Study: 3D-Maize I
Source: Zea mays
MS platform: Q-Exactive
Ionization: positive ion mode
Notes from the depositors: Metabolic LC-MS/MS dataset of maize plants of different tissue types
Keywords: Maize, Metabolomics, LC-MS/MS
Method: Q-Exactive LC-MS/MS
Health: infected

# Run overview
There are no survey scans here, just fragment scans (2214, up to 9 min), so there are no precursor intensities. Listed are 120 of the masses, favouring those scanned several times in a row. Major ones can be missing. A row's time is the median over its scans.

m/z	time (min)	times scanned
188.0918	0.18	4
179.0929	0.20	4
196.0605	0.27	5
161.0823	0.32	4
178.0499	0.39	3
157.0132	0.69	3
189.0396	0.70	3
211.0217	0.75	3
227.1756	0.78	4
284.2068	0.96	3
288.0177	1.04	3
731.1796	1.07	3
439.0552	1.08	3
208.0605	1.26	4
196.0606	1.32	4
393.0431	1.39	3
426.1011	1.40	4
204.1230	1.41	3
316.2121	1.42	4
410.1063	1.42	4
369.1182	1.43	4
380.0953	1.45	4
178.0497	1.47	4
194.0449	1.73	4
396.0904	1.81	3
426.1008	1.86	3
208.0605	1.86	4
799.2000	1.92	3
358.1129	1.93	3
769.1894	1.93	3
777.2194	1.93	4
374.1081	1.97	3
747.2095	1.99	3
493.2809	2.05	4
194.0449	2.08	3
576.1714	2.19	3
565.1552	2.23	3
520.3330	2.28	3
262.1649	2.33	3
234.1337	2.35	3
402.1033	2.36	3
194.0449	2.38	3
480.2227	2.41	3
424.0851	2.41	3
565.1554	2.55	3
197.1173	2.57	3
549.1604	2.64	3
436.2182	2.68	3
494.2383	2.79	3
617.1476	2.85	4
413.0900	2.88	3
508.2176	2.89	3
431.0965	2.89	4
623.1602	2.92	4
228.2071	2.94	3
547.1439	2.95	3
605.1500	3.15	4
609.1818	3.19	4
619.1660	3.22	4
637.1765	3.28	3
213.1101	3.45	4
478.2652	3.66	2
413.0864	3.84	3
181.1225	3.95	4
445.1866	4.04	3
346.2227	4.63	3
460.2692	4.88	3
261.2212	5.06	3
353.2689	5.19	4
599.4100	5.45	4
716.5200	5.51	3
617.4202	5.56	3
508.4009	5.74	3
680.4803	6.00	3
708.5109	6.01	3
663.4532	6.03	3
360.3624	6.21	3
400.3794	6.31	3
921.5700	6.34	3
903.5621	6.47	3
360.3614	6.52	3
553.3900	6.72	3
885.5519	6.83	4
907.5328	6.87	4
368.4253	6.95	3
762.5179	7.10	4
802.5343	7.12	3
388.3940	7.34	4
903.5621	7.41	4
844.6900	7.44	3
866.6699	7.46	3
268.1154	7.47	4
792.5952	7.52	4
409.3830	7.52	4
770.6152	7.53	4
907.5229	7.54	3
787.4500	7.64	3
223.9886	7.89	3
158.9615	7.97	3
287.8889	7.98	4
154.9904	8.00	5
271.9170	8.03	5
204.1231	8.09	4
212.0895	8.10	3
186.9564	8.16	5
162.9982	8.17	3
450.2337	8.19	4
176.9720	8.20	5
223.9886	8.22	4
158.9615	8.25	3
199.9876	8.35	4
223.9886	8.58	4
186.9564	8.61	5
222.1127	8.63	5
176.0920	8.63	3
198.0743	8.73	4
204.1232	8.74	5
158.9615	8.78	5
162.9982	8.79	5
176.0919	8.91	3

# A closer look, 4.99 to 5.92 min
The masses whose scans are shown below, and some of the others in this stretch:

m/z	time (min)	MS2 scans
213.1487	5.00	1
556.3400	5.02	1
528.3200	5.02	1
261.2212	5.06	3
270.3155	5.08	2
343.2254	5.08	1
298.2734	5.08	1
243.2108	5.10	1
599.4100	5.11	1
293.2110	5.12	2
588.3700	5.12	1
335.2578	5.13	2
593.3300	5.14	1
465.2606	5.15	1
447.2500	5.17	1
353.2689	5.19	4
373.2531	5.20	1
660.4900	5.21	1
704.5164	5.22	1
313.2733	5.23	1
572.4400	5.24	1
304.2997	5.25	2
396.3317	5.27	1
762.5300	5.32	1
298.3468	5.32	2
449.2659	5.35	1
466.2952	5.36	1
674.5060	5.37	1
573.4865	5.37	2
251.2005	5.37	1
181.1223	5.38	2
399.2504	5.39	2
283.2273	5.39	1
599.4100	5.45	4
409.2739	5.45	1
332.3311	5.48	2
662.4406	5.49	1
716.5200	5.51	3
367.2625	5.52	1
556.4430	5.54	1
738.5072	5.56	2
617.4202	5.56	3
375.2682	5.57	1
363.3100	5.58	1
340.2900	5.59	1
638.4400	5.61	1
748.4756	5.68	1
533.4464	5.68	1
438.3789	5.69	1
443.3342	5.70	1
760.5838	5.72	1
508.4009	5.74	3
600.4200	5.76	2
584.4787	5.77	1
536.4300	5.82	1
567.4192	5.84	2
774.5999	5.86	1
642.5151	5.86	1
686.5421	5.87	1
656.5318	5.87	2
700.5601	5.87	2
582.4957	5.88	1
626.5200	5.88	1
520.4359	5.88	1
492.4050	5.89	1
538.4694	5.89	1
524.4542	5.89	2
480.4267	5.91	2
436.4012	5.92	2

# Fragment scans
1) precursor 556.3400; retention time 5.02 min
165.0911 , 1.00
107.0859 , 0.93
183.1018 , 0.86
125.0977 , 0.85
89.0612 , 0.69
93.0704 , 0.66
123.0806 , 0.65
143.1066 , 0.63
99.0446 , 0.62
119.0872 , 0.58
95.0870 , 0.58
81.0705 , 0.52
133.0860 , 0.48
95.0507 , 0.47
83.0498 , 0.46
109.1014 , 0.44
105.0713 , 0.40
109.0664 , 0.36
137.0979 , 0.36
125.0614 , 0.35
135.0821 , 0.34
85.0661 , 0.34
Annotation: Low-mass fragments fit 109.1014 C8H13+, 107.0859 C8H11+, 99.0446 C5H7O2+, 93.0704 C7H9+, 83.0498 C5H7O+, 81.0705 C6H9+.

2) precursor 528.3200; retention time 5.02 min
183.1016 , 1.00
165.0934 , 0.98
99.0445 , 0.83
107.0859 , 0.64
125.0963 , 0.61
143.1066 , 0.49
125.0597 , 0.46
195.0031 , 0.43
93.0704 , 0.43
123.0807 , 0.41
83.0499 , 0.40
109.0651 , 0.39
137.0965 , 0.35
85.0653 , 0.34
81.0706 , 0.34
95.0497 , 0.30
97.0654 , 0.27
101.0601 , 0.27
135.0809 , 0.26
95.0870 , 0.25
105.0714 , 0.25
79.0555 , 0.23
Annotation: Low-mass fragments fit 137.0965 C9H13O+, 135.0809 C9H11O+, 109.0651 C7H9O+, 107.0859 C8H11+, 101.0601 C5H9O2+, 99.0445 C5H7O2+, 97.0654 C6H9O+, 95.0497 C6H7O+, 93.0704 C7H9+, 85.0653 C5H9O+, 83.0499 C5H7O+, 81.0706 C6H9+.

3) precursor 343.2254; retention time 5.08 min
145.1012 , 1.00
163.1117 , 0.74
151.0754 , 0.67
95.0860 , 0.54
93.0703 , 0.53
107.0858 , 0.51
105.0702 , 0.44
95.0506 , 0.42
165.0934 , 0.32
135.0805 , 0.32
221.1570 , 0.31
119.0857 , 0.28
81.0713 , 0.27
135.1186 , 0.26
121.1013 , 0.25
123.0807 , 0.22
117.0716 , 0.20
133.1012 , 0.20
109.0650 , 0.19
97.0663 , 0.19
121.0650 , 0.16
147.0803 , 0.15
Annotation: The ion is C22H31O3+.
Peaks:
93.0703 C7H9+
95.0860 C7H11+
105.0702 C8H9+
107.0858 C8H11+
109.0650 C7H9O+
119.0857 C9H11+
121.0650 C8H9O+
121.1013 C9H13+
123.0807 C8H11O+
133.1012 C10H13+
135.0805 C9H11O+
145.1012 C11H13+ (loss of C11H18O3)
147.0803 C10H11O+ (loss of C12H20O2)
151.0754 C9H11O2+ (loss of C13H20O)
163.1117 C11H15O+ (loss of C11H16O2)

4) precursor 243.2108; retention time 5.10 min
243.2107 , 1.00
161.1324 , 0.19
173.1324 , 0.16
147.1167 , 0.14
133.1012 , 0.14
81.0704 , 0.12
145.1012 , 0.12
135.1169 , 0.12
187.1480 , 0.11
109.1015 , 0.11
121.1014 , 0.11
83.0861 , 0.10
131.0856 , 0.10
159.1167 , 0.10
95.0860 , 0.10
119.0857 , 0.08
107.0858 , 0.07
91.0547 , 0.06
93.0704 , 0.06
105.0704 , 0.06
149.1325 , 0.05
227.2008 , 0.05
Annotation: The ion is C18H27+.
Peaks:
81.0704 C6H9+ (loss of C12H18)
83.0861 C6H11+ (loss of C12H16)
91.0547 C7H7+ (loss of C11H20)
93.0704 C7H9+ (loss of C11H18)
95.0860 C7H11+ (loss of C11H16)
105.0704 C8H9+ (loss of C10H18)
107.0858 C8H11+ (loss of C10H16)
109.1015 C8H13+ (loss of C10H14)
119.0857 C9H11+ (loss of C9H16)
121.1014 C9H13+ (loss of C9H14)
131.0856 C10H11+ (loss of C8H16)
133.1012 C10H13+ (loss of C8H14)
135.1169 C10H15+ (loss of C8H12)
145.1012 C11H13+ (loss of C7H14)
147.1167 C11H15+ (loss of C7H12)
149.1325 C11H17+ (loss of C7H10)
159.1167 C12H15+ (loss of C6H12)
161.1324 C12H17+ (loss of C6H10)
173.1324 C13H17+ (loss of C5H10)
187.1480 C14H19+ (loss of C4H8)
243.2107 C18H27+ precursor

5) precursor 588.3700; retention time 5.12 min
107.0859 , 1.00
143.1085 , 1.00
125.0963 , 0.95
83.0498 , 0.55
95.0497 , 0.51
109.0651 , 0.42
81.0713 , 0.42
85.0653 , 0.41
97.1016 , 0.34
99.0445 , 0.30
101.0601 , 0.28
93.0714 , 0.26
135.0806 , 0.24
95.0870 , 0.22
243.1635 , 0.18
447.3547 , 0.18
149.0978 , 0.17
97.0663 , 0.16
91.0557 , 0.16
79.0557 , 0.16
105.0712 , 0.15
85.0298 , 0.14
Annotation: Ion formula probably C30H54NO10+.
Peaks:
83.0498 C5H7O+
85.0653 C5H9O+
95.0497 C6H7O+
97.1016 C7H13+
99.0445 C5H7O2+
101.0601 C5H9O2+
107.0859 C8H11+
109.0651 C7H9O+
125.0963 C8H13O+
135.0806 C9H11O+
243.1635 C16H21NO+•

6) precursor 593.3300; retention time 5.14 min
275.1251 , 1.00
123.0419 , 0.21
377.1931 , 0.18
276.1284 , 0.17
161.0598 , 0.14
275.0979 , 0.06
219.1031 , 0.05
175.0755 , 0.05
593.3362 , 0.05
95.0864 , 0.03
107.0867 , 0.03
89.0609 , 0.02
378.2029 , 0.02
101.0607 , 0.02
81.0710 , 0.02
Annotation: C30H50NaO10+; most likely C30H50O10 as [M+Na]+. No structure assigned. This ion alone may not settle the call.
Peaks:
123.0419 C5H8NaO2+
161.0598 C10H9O2+
175.0755 C11H11O2+
219.1031 C13H15O3+
275.0979 C8H19O10+
275.1251 C14H20NaO4+
377.1931 C19H30NaO6+
593.3362 C30H50NaO10+ precursor

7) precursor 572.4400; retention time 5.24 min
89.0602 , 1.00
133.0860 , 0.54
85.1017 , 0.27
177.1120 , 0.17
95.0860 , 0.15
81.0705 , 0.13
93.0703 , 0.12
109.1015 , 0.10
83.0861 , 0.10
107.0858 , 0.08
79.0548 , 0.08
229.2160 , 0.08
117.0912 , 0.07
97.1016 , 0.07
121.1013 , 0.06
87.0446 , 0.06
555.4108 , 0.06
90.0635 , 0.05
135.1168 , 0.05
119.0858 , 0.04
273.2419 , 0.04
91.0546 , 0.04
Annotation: C28H62NO10+; most likely C28H58O10 as [M+NH4]+. No structure assigned. Class: Organooxygen compounds.
Peaks:
79.0548 C6H7+
81.0705 C6H9+
83.0861 C6H11+
85.1017 C6H13+
87.0446 C4H7O2+
89.0602 C4H9O2+
91.0546 C7H7+
93.0703 C7H9+
95.0860 C7H11+
97.1016 C7H13+
107.0858 C8H11+
109.1015 C8H13+
117.0912 C6H13O2+
119.0858 C9H11+
121.1013 C9H13+
133.0860 C6H13O3+
135.1168 C10H15+
177.1120 C8H17O4+
229.2160 C14H29O2+
273.2419 C16H33O3+
555.4108 C28H59O10+ (loss of NH3)
Ranked candidates for C28H58O10 [M+NH4]+:
46% CCCCCCCCCCOCCOCCOCCOCCOCCOCCOCCOCCOCCO
5% CC(C)CCCCCCCOCCOCCOCCOCCOCCOCCOCCOCCOCCO
49% not listed

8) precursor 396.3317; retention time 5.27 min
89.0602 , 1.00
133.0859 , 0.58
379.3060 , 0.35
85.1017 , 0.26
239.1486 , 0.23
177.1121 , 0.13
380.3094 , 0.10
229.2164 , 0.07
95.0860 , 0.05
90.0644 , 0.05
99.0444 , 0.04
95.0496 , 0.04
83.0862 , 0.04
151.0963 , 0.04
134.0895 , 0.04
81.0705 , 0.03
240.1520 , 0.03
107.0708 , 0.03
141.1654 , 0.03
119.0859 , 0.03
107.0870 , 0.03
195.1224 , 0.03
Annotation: C20H46NO6+; most likely C20H42O6 as [M+NH4]+. No structure assigned. Class: Organooxygen compounds.
Peaks:
83.0862 C6H11+
85.1017 C6H13+
89.0602 C4H9O2+
95.0496 C6H7O+
95.0860 C7H11+
99.0444 C5H7O2+
133.0859 C6H13O3+
177.1121 C8H17O4+
239.1486 C10H23O6+ (loss of C10H23N)
379.3060 C20H43O6+ (loss of NH3)
Ranked candidates for C20H42O6 [M+NH4]+:
52% 2-[2-[2-[2-(2-decoxyethoxy)ethoxy]ethoxy]ethoxy]ethanol, CCCCCCCCCCOCCOCCOCCOCCOCCO
6% CCCCC(C)CCCCOCCOCCOCCOCCOCCO
5% CCCCCCC(C)CCOCCOCCOCCOCCOCCO
4% CC(C)CCCCCCCOCCOCCOCCOCCOCCO
4% CCCCCC(C)CCCOCCOCCOCCOCCOCCO
29% not listed

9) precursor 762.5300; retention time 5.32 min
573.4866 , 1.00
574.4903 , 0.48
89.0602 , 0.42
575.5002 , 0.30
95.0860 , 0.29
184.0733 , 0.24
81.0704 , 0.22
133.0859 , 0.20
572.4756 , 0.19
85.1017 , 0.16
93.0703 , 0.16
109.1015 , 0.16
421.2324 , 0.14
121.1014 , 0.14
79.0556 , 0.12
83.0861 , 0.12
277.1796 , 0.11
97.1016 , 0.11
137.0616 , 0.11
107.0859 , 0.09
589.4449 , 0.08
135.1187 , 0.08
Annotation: Precursor ion composition C40H77NO10P+; no structure assigned.
Peaks:
81.0704 C6H9+
83.0861 C6H11+
85.1017 C6H13+
93.0703 C7H9+
95.0860 C7H11+
97.1016 C7H13+
107.0859 C8H11+
109.1015 C8H13+
121.1014 C9H13+
184.0733 C5H15NO4P+
277.1796 C17H25O3+
573.4866 C37H65O4+

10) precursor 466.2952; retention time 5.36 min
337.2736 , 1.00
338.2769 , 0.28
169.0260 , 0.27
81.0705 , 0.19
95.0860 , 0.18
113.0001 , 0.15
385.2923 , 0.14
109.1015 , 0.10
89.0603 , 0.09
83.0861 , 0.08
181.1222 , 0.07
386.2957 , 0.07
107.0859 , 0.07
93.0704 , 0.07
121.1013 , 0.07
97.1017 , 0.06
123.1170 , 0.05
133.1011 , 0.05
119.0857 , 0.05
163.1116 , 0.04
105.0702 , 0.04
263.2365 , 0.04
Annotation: C22H45NO7P+; most likely C22H41O7P as [M+NH4]+. No structure assigned. Class: Glycerophospholipids.
Peaks:
81.0705 C6H9+
83.0861 C6H11+
89.0603 C4H9O2+
93.0704 C7H9+
95.0860 C7H11+
97.1017 C7H13+
105.0702 C8H9+
107.0859 C8H11+
109.1015 C8H13+
113.0001 CH6O4P+
119.0857 C9H11+
121.1013 C9H13+
123.1170 C9H15+
133.1011 C10H13+
163.1116 C11H15O+
169.0260 C4H10O5P+
181.1222 C11H17O2+
263.2365 C18H31O+
337.2736 C21H37O3+
Ranked candidates for C22H41O7P [M+NH4]+:
52% CCCCCC=CCC=CCCCCCCCC(=O)OCC(O)COP(=O)(O)OC
4% CCCCCC=CCC=CCCCCCCCC(=O)OC(CO)COP(=O)(O)OC (in silico)
44% not listed

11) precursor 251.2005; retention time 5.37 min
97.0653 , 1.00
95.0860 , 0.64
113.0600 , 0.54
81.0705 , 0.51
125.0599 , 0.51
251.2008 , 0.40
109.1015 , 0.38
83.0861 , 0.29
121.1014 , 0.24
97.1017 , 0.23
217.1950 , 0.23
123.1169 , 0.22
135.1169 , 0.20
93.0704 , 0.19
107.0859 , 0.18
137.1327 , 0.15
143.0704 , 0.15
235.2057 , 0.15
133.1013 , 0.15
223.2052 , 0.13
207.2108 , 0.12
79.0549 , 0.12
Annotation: The ion is C16H27O2+.
Peaks:
79.0549 C6H7+ (loss of C10H20O2)
81.0705 C6H9+ (loss of C10H18O2)
83.0861 C6H11+ (loss of C10H16O2)
93.0704 C7H9+ (loss of C9H18O2)
95.0860 C7H11+ (loss of C9H16O2)
97.0653 C6H9O+ (loss of C10H18O)
97.1017 C7H13+ (loss of C9H14O2)
107.0859 C8H11+ (loss of C8H16O2)
109.1015 C8H13+ (loss of C8H14O2)
113.0600 C6H9O2+ (loss of C10H18)
121.1014 C9H13+ (loss of C7H14O2)
123.1169 C9H15+ (loss of C7H12O2)
125.0599 C7H9O2+ (loss of C9H18)
133.1013 C10H13+ (loss of C6H14O2)
135.1169 C10H15+ (loss of C6H12O2)
137.1327 C10H17+ (loss of C6H10O2)
207.2108 C15H27+ (loss of CO2)
223.2052 C15H27O+ (loss of CO)
251.2008 C16H27O2+ precursor

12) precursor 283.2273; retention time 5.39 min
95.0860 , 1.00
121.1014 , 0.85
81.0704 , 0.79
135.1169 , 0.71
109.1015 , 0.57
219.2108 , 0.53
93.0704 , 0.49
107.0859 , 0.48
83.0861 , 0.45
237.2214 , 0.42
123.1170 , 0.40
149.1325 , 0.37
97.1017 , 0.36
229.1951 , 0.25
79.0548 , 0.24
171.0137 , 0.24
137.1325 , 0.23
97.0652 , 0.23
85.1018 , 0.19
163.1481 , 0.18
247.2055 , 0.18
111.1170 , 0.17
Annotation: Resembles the [M+H-H2O]+ spectrum of Brassylic acid (O=C(O)CCCCCCCCCCCC(=O)O, m/z 227.1642); the precursor differs by +C4H8. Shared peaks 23, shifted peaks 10. Ion formula C17H31O3+. Suggests C4H8 more (longer chain). The link is tentative.
Peaks:
79.0548 C6H7+
81.0704 C6H9+
83.0861 C6H11+
85.1018 C6H13+ (loss of C11H18O3)
93.0704 C7H9+ (loss of C10H22O3)
95.0860 C7H11+ (loss of C10H20O3)
97.0652 C6H9O+ (loss of C11H22O2)
97.1017 C7H13+ (loss of C10H18O3)
107.0859 C8H11+ (loss of C9H20O3)
109.1015 C8H13+ (loss of C9H18O3)
111.1170 C8H15+ (loss of C9H16O3)
121.1014 C9H13+ (loss of C8H18O3)
123.1170 C9H15+ (loss of C8H16O3)
135.1169 C10H15+ (loss of C7H16O3)
137.1325 C10H17+ (loss of C7H14O3)
149.1325 C11H17+ (loss of C6H14O3)
163.1481 C12H19+ (loss of C5H12O3)
219.2108 C16H27+ (loss of CH2O2 + H2O)
229.1951 C17H25+ (loss of 3 H2O)
237.2214 C16H29O+ (loss of CH2O2)
247.2055 C17H27O+ (loss of 2 H2O)

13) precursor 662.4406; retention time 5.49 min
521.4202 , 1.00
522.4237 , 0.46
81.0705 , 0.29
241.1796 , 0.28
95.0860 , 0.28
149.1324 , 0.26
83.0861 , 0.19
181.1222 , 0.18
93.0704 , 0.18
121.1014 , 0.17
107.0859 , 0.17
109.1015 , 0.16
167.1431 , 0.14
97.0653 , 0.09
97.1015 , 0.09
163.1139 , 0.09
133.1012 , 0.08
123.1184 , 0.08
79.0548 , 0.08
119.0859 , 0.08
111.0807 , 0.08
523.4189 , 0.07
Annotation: The ion is C34H65NO9P+. Class: Glycerophospholipids.
Peaks:
79.0548 C6H7+
81.0705 C6H9+
83.0861 C6H11+
93.0704 C7H9+
95.0860 C7H11+
97.0653 C6H9O+
97.1015 C7H13+
107.0859 C8H11+
109.1015 C8H13+
111.0807 C7H11O+
119.0859 C9H11+
121.1014 C9H13+
133.1012 C10H13+
149.1324 C11H17+
167.1431 C11H19O+
181.1222 C11H17O2+
241.1796 C14H25O3+
521.4202 C32H57O5+ (loss of C2H8NO4P)

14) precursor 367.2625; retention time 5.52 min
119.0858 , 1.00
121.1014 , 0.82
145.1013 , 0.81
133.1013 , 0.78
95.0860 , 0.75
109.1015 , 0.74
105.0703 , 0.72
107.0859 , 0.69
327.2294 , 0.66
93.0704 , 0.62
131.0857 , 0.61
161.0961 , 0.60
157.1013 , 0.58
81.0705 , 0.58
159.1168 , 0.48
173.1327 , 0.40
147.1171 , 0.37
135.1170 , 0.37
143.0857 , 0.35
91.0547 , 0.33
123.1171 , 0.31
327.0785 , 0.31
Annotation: The ion is C25H35O2+. Class: Prenol lipids.
Peaks:
81.0705 C6H9+
91.0547 C7H7+
93.0704 C7H9+
95.0860 C7H11+
105.0703 C8H9+
107.0859 C8H11+
109.1015 C8H13+
119.0858 C9H11+
121.1014 C9H13+
123.1171 C9H15+
131.0857 C10H11+
133.1013 C10H13+
135.1170 C10H15+
143.0857 C11H11+
145.1013 C11H13+
147.1171 C11H15+
157.1013 C12H13+
159.1168 C12H15+
161.0961 C11H13O+
173.1327 C13H17+ (loss of C12H18O2)
Ranked candidates:
19% CC(C=O)=CC=CC=C(C)C=CC=C(C)C=CC1C(C)=CC(O)CC1(C)C as [M+H]+
8% CC(C=O)=CC=CC=C(C)C=CC=C(C)C=CC1(O)C(C)(C)CCCC1(C)O as [M+H-H2O]+
73% not listed

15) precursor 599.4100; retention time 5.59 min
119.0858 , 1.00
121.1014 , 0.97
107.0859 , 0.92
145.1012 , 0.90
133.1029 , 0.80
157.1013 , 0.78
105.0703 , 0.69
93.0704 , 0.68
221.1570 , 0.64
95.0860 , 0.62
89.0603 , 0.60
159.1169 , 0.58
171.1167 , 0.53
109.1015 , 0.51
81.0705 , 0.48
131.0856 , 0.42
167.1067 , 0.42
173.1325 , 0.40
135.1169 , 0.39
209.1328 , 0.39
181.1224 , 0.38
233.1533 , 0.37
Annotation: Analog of Astaxanthin (CC(C=CC=C(C)C=CC1C(C)C(=O)C(=O)CC1(C)C)=CC=CC=C(C)C=CC=C(C)C=CC1C(C)C(=O)C(=O)CC1(C)C); mass difference +2.0157, +H2. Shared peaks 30, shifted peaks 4. Ion C40H55O4+, neutral C40H54O4. Treat the relationship as a lead only.
Peaks:
81.0705 C6H9+
93.0704 C7H9+
95.0860 C7H11+
105.0703 C8H9+
107.0859 C8H11+
109.1015 C8H13+
119.0858 C9H11+
121.1014 C9H13+
131.0856 C10H11+
135.1169 C10H15+
145.1012 C11H13+
157.1013 C12H13+
159.1169 C12H15+
171.1167 C13H15+
173.1325 C13H17+
209.1328 C16H17+

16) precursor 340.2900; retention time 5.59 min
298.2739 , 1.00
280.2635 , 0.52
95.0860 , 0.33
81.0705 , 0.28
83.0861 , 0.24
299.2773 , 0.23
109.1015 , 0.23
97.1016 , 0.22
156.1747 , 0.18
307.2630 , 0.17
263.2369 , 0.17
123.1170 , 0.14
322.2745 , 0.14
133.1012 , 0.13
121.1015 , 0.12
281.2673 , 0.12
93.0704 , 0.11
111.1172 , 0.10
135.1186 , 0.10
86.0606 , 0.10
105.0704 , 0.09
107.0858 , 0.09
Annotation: Low-mass fragments fit 133.1012 C10H13+, 123.1170 C9H15+, 121.1015 C9H13+, 111.1172 C8H15+, 109.1015 C8H13+, 107.0858 C8H11+, 105.0704 C8H9+, 97.1016 C7H13+, 95.0860 C7H11+, 93.0704 C7H9+, 86.0606 C4H8NO+, 83.0861 C6H11+, 81.0705 C6H9+.

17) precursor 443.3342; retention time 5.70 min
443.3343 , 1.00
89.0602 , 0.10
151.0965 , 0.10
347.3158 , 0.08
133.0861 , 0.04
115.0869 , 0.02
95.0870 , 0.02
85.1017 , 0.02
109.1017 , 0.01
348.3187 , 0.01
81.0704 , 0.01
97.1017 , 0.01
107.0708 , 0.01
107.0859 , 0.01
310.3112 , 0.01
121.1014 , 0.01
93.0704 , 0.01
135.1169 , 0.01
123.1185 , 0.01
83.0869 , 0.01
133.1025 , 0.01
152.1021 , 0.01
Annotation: C23H48NaO6+; most likely C23H48O6 as [M+Na]+. No structure assigned. Class: Organooxygen compounds. This ion alone may not settle the call.
Peaks:
81.0704 C6H9+
85.1017 C6H13+
93.0704 C7H9+
97.1017 C7H13+
107.0708 C4H11O3+
107.0859 C8H11+
109.1017 C8H13+
121.1014 C9H13+
133.1025 C10H13+
135.1169 C10H15+
151.0965 C6H15O4+
347.3158 C20H43O4+ (loss of C3H5NaO2)
443.3343 C23H48NaO6+ precursor

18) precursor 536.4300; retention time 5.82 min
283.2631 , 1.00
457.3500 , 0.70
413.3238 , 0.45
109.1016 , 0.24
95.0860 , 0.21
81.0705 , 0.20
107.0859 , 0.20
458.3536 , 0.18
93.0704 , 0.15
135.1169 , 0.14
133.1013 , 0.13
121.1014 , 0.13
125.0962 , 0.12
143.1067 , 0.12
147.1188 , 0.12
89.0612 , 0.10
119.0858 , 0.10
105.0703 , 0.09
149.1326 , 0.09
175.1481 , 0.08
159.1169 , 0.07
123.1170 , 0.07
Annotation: C32H58NO5+; most likely C32H54O5 as [M+NH4]+. No structure assigned.
Peaks:
81.0705 C6H9+
93.0704 C7H9+
95.0860 C7H11+
105.0703 C8H9+
107.0859 C8H11+
109.1016 C8H13+
119.0858 C9H11+
121.1014 C9H13+
123.1170 C9H15+
125.0962 C8H13O+
133.1013 C10H13+
135.1169 C10H15+
143.1067 C8H15O2+
149.1326 C11H17+
159.1169 C12H15+
175.1481 C13H19+
283.2631 C18H35O2+

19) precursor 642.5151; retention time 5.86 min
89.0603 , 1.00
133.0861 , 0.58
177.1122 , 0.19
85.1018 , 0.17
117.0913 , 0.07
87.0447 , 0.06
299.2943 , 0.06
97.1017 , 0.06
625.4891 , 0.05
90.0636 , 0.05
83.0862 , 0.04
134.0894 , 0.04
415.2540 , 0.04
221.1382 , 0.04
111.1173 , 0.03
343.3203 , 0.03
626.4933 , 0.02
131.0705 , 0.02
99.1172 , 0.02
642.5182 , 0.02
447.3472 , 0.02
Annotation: Tentatively CCCCCCCCCCCCCCCOCCOCCOCCOCCOCCOCCOCCOCCOCCO or a related isomer (C33H68O10, [M+NH4]+). Class: Organooxygen compounds.
Peaks:
83.0862 C6H11+
85.1018 C6H13+
87.0447 C4H7O2+
89.0603 C4H9O2+
97.1017 C7H13+
117.0913 C6H13O2+
133.0861 C6H13O3+
177.1122 C8H17O4+
299.2943 C19H39O2+
625.4891 C33H69O10+ (loss of NH3)
642.5182 C33H72NO10+ precursor

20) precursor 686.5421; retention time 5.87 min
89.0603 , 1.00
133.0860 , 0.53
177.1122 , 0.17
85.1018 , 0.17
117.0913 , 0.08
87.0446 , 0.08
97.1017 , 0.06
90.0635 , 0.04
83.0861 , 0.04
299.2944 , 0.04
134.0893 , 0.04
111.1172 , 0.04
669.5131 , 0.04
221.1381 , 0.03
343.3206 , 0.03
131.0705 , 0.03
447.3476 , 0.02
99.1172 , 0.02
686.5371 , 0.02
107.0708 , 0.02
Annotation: Tentatively CCCCCCCCCCCCCCCOCCOCCOCCOCCOCCOCCOCCOCCOCCOCCO or a related isomer (C35H72O11, [M+NH4]+). Class: Organooxygen compounds.
Peaks:
83.0861 C6H11+
85.1018 C6H13+
87.0446 C4H7O2+
89.0603 C4H9O2+
97.1017 C7H13+
117.0913 C6H13O2+
133.0860 C6H13O3+
177.1122 C8H17O4+
299.2944 C19H39O2+
686.5371 C35H76NO11+ precursor

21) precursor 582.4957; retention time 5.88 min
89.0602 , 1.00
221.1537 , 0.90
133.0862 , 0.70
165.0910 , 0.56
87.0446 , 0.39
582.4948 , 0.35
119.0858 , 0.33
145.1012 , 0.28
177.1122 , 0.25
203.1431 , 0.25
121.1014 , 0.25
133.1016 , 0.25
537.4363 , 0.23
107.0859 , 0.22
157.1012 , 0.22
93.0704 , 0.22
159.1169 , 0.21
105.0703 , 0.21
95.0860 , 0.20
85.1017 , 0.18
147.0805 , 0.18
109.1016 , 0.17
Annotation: C31H68NO8+; most likely C31H64O8 as [M+NH4]+. No structure assigned. A better scan would help confirm this.
Peaks:
85.1017 C6H13+
87.0446 C4H7O2+
93.0704 C7H9+
95.0860 C7H11+
105.0703 C8H9+
107.0859 C8H11+
109.1016 C8H13+
119.0858 C9H11+
121.1014 C9H13+
133.1016 C10H13+
145.1012 C11H13+
147.0805 C10H11O+
157.1012 C12H13+
159.1169 C12H15+
165.0910 C10H13O2+
203.1431 C14H19O+
221.1537 C14H21O2+
537.4363 C29H61O8+ (loss of C2H7N)
582.4948 C31H68NO8+ precursor
Ranked candidates for C31H64O8 [M+NH4]+:
33% CCCCCCCCCCCCCCCCCOCCOCCOCCOCCOCCOCCOCCO
67% not listed

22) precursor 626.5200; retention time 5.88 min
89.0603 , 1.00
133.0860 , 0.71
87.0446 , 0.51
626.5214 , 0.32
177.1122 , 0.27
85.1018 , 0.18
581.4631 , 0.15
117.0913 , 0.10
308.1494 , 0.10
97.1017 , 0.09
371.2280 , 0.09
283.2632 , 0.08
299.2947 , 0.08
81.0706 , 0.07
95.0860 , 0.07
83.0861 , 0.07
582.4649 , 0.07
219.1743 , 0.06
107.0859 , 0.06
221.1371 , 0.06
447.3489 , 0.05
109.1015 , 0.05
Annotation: C33H72NO9+; most likely C33H68O9 as [M+NH4]+. No structure assigned. Class: Organooxygen compounds.
Peaks:
81.0706 C6H9+
83.0861 C6H11+
85.1018 C6H13+
87.0446 C4H7O2+
95.0860 C7H11+
97.1017 C7H13+
107.0859 C8H11+
109.1015 C8H13+
117.0913 C6H13O2+
219.1743 C15H23O+
283.2632 C18H35O2+
299.2947 C19H39O2+
371.2280 C16H35O9+
581.4631 C31H65O9+ (loss of C2H7N)
626.5214 C33H72NO9+ precursor
Ranked candidates for C33H68O9 [M+NH4]+:
44% CCCCCCCCCCCCCCCCCOCCOCCOCCOCCOCCOCCOCCOCCO
3% CCCCCCCCCCCCCCCOCCOCCOCCOCCOCCOCCOCCOCCOCC
53% not listed

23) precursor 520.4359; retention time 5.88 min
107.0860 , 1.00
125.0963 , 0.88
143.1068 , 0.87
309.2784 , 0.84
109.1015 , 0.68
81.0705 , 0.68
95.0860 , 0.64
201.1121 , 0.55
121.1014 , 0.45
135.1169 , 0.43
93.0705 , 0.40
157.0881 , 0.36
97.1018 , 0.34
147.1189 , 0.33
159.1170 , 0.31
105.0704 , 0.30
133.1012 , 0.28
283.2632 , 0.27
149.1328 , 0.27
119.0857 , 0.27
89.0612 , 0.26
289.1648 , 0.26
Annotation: The ion is C32H58NO4+.
Peaks:
81.0705 C6H9+
93.0705 C7H9+
95.0860 C7H11+
97.1018 C7H13+
105.0704 C8H9+
107.0860 C8H11+
109.1015 C8H13+
119.0857 C9H11+
121.1014 C9H13+
125.0963 C8H13O+
133.1012 C10H13+
135.1169 C10H15+
143.1068 C8H15O2+
149.1328 C11H17+
157.0881 C11H11N+•
159.1170 C12H15+
201.1121 C10H17O4+
283.2632 C18H35O2+
309.2784 C20H37O2+

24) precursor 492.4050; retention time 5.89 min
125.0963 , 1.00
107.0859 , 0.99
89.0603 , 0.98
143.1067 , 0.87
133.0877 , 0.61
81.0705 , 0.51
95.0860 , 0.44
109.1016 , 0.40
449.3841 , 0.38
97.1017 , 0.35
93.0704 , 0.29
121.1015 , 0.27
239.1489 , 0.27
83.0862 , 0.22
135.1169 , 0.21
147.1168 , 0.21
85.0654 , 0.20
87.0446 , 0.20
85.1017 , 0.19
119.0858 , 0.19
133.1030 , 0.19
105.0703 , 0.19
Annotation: C30H54NO4+; most likely C30H50O4 as [M+NH4]+. No structure assigned.
Peaks:
81.0705 C6H9+
83.0862 C6H11+
85.0654 C5H9O+
85.1017 C6H13+
87.0446 C4H7O2+
93.0704 C7H9+
95.0860 C7H11+
97.1017 C7H13+
105.0703 C8H9+
107.0859 C8H11+
109.1016 C8H13+
119.0858 C9H11+
121.1015 C9H13+
125.0963 C8H13O+
135.1169 C10H15+
143.1067 C8H15O2+
147.1168 C11H15+
Ranked candidates for C30H50O4 [M+NH4]+:
25% eichlerianic acid, C=C(C)C1CCC2(C)C(CCC3C(C4(C)CCC(C(C)(C)O)O4)CCC32C)C1(C)CCC(=O)O
4% (3alphaOH,20S,24S)-3,19:20,24-Diepoxydammarane-3,25-diol, CC(C)(O)C1CCC(C)(C2CCC3(C)C2CCC2C45CCC(O)(OC4)C(C)(C)C5CCC23C)O1
71% not listed

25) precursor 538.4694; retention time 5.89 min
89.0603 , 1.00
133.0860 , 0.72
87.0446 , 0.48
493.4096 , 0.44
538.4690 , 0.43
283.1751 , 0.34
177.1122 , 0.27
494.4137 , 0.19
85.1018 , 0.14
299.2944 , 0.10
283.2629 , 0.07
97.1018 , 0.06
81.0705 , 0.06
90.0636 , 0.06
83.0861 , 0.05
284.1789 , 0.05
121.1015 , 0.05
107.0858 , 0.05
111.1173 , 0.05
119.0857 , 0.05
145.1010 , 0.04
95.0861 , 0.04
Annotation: Low-mass fragments fit 97.1018 C7H13+, 89.0603 C4H9O2+, 87.0446 C4H7O2+, 85.1018 C6H13+, 83.0861 C6H11+, 81.0705 C6H9+. Commonly read as 89.0603 (polyethylene glycol unit), though other structures fit.

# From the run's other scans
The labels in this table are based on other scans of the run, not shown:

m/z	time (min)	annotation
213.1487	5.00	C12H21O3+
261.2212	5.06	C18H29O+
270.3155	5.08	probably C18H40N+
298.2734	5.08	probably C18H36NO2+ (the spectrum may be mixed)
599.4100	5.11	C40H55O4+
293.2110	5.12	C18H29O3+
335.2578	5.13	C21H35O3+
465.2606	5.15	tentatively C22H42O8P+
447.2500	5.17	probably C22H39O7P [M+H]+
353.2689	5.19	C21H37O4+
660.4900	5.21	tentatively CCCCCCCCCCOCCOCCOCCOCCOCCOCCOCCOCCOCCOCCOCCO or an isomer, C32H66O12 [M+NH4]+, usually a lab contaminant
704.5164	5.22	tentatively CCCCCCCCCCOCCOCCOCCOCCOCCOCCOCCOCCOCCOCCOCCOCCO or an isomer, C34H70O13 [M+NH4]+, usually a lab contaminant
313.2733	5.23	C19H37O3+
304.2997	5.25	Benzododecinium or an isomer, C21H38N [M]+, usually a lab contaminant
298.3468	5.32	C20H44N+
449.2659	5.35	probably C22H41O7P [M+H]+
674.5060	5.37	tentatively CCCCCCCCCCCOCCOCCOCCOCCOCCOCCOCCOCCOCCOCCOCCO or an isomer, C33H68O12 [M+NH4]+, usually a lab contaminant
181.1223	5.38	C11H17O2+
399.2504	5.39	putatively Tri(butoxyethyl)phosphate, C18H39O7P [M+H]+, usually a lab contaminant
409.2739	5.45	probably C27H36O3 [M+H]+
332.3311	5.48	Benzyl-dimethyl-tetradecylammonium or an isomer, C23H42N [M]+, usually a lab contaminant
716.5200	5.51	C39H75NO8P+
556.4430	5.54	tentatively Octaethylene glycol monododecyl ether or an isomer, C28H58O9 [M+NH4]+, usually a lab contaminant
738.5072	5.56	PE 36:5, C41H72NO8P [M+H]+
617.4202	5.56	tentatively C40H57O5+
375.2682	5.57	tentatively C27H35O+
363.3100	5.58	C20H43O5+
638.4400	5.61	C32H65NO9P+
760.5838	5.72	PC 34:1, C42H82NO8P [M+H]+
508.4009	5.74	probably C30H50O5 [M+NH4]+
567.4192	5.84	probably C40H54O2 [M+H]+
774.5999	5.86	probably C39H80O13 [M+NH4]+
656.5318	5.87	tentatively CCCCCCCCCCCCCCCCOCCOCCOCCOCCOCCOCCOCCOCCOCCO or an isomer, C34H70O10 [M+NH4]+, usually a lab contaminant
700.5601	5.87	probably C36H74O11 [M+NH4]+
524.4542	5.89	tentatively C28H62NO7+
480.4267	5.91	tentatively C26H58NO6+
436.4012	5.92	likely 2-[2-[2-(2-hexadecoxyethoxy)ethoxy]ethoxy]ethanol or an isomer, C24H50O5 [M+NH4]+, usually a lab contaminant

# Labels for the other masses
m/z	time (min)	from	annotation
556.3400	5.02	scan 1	not assigned
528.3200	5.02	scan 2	not assigned
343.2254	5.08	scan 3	C22H31O3+
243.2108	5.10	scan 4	C18H27+
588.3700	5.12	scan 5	tentatively C30H54NO10+
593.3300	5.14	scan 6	probably C30H50O10 [M+Na]+
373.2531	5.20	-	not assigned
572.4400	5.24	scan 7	probably C28H58O10 [M+NH4]+
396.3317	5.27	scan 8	probably C20H42O6 [M+NH4]+
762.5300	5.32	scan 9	C40H77NO10P+
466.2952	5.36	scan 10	probably C22H41O7P [M+NH4]+
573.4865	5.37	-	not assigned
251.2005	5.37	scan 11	C16H27O2+
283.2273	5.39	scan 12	C17H31O3+
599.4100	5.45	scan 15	C40H55O4+
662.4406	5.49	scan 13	C34H65NO9P+
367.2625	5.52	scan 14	C25H35O2+
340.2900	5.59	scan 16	not assigned
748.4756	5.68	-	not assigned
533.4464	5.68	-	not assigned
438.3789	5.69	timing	probably [M+NH4]+ of the molecule that gives 443.3342 (C23H48O6)
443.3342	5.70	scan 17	probably C23H48O6 [M+Na]+
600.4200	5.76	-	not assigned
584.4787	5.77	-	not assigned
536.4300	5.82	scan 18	probably C32H54O5 [M+NH4]+
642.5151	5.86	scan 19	tentatively CCCCCCCCCCCCCCCOCCOCCOCCOCCOCCOCCOCCOCCOCCO or an isomer, C33H68O10 [M+NH4]+, usually a lab contaminant
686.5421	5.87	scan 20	tentatively CCCCCCCCCCCCCCCOCCOCCOCCOCCOCCOCCOCCOCCOCCOCCO or an isomer, C35H72O11 [M+NH4]+, usually a lab contaminant
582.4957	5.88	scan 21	probably C31H64O8 [M+NH4]+, in a PEG-type series, so probably a contaminant
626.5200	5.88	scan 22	probably C33H68O9 [M+NH4]+, in a PEG-type series, so probably a contaminant
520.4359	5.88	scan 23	C32H58NO4+
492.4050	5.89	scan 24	probably C30H50O4 [M+NH4]+
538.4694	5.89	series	probably a PEG-type polymer or detergent, in a series 44.026 Da apart in neutral mass

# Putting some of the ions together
- At 5.70 min, 2 masses probably come from one molecule, C23H48O6: 443.3342 [M+Na]+ and 438.3789 [M+NH4]+.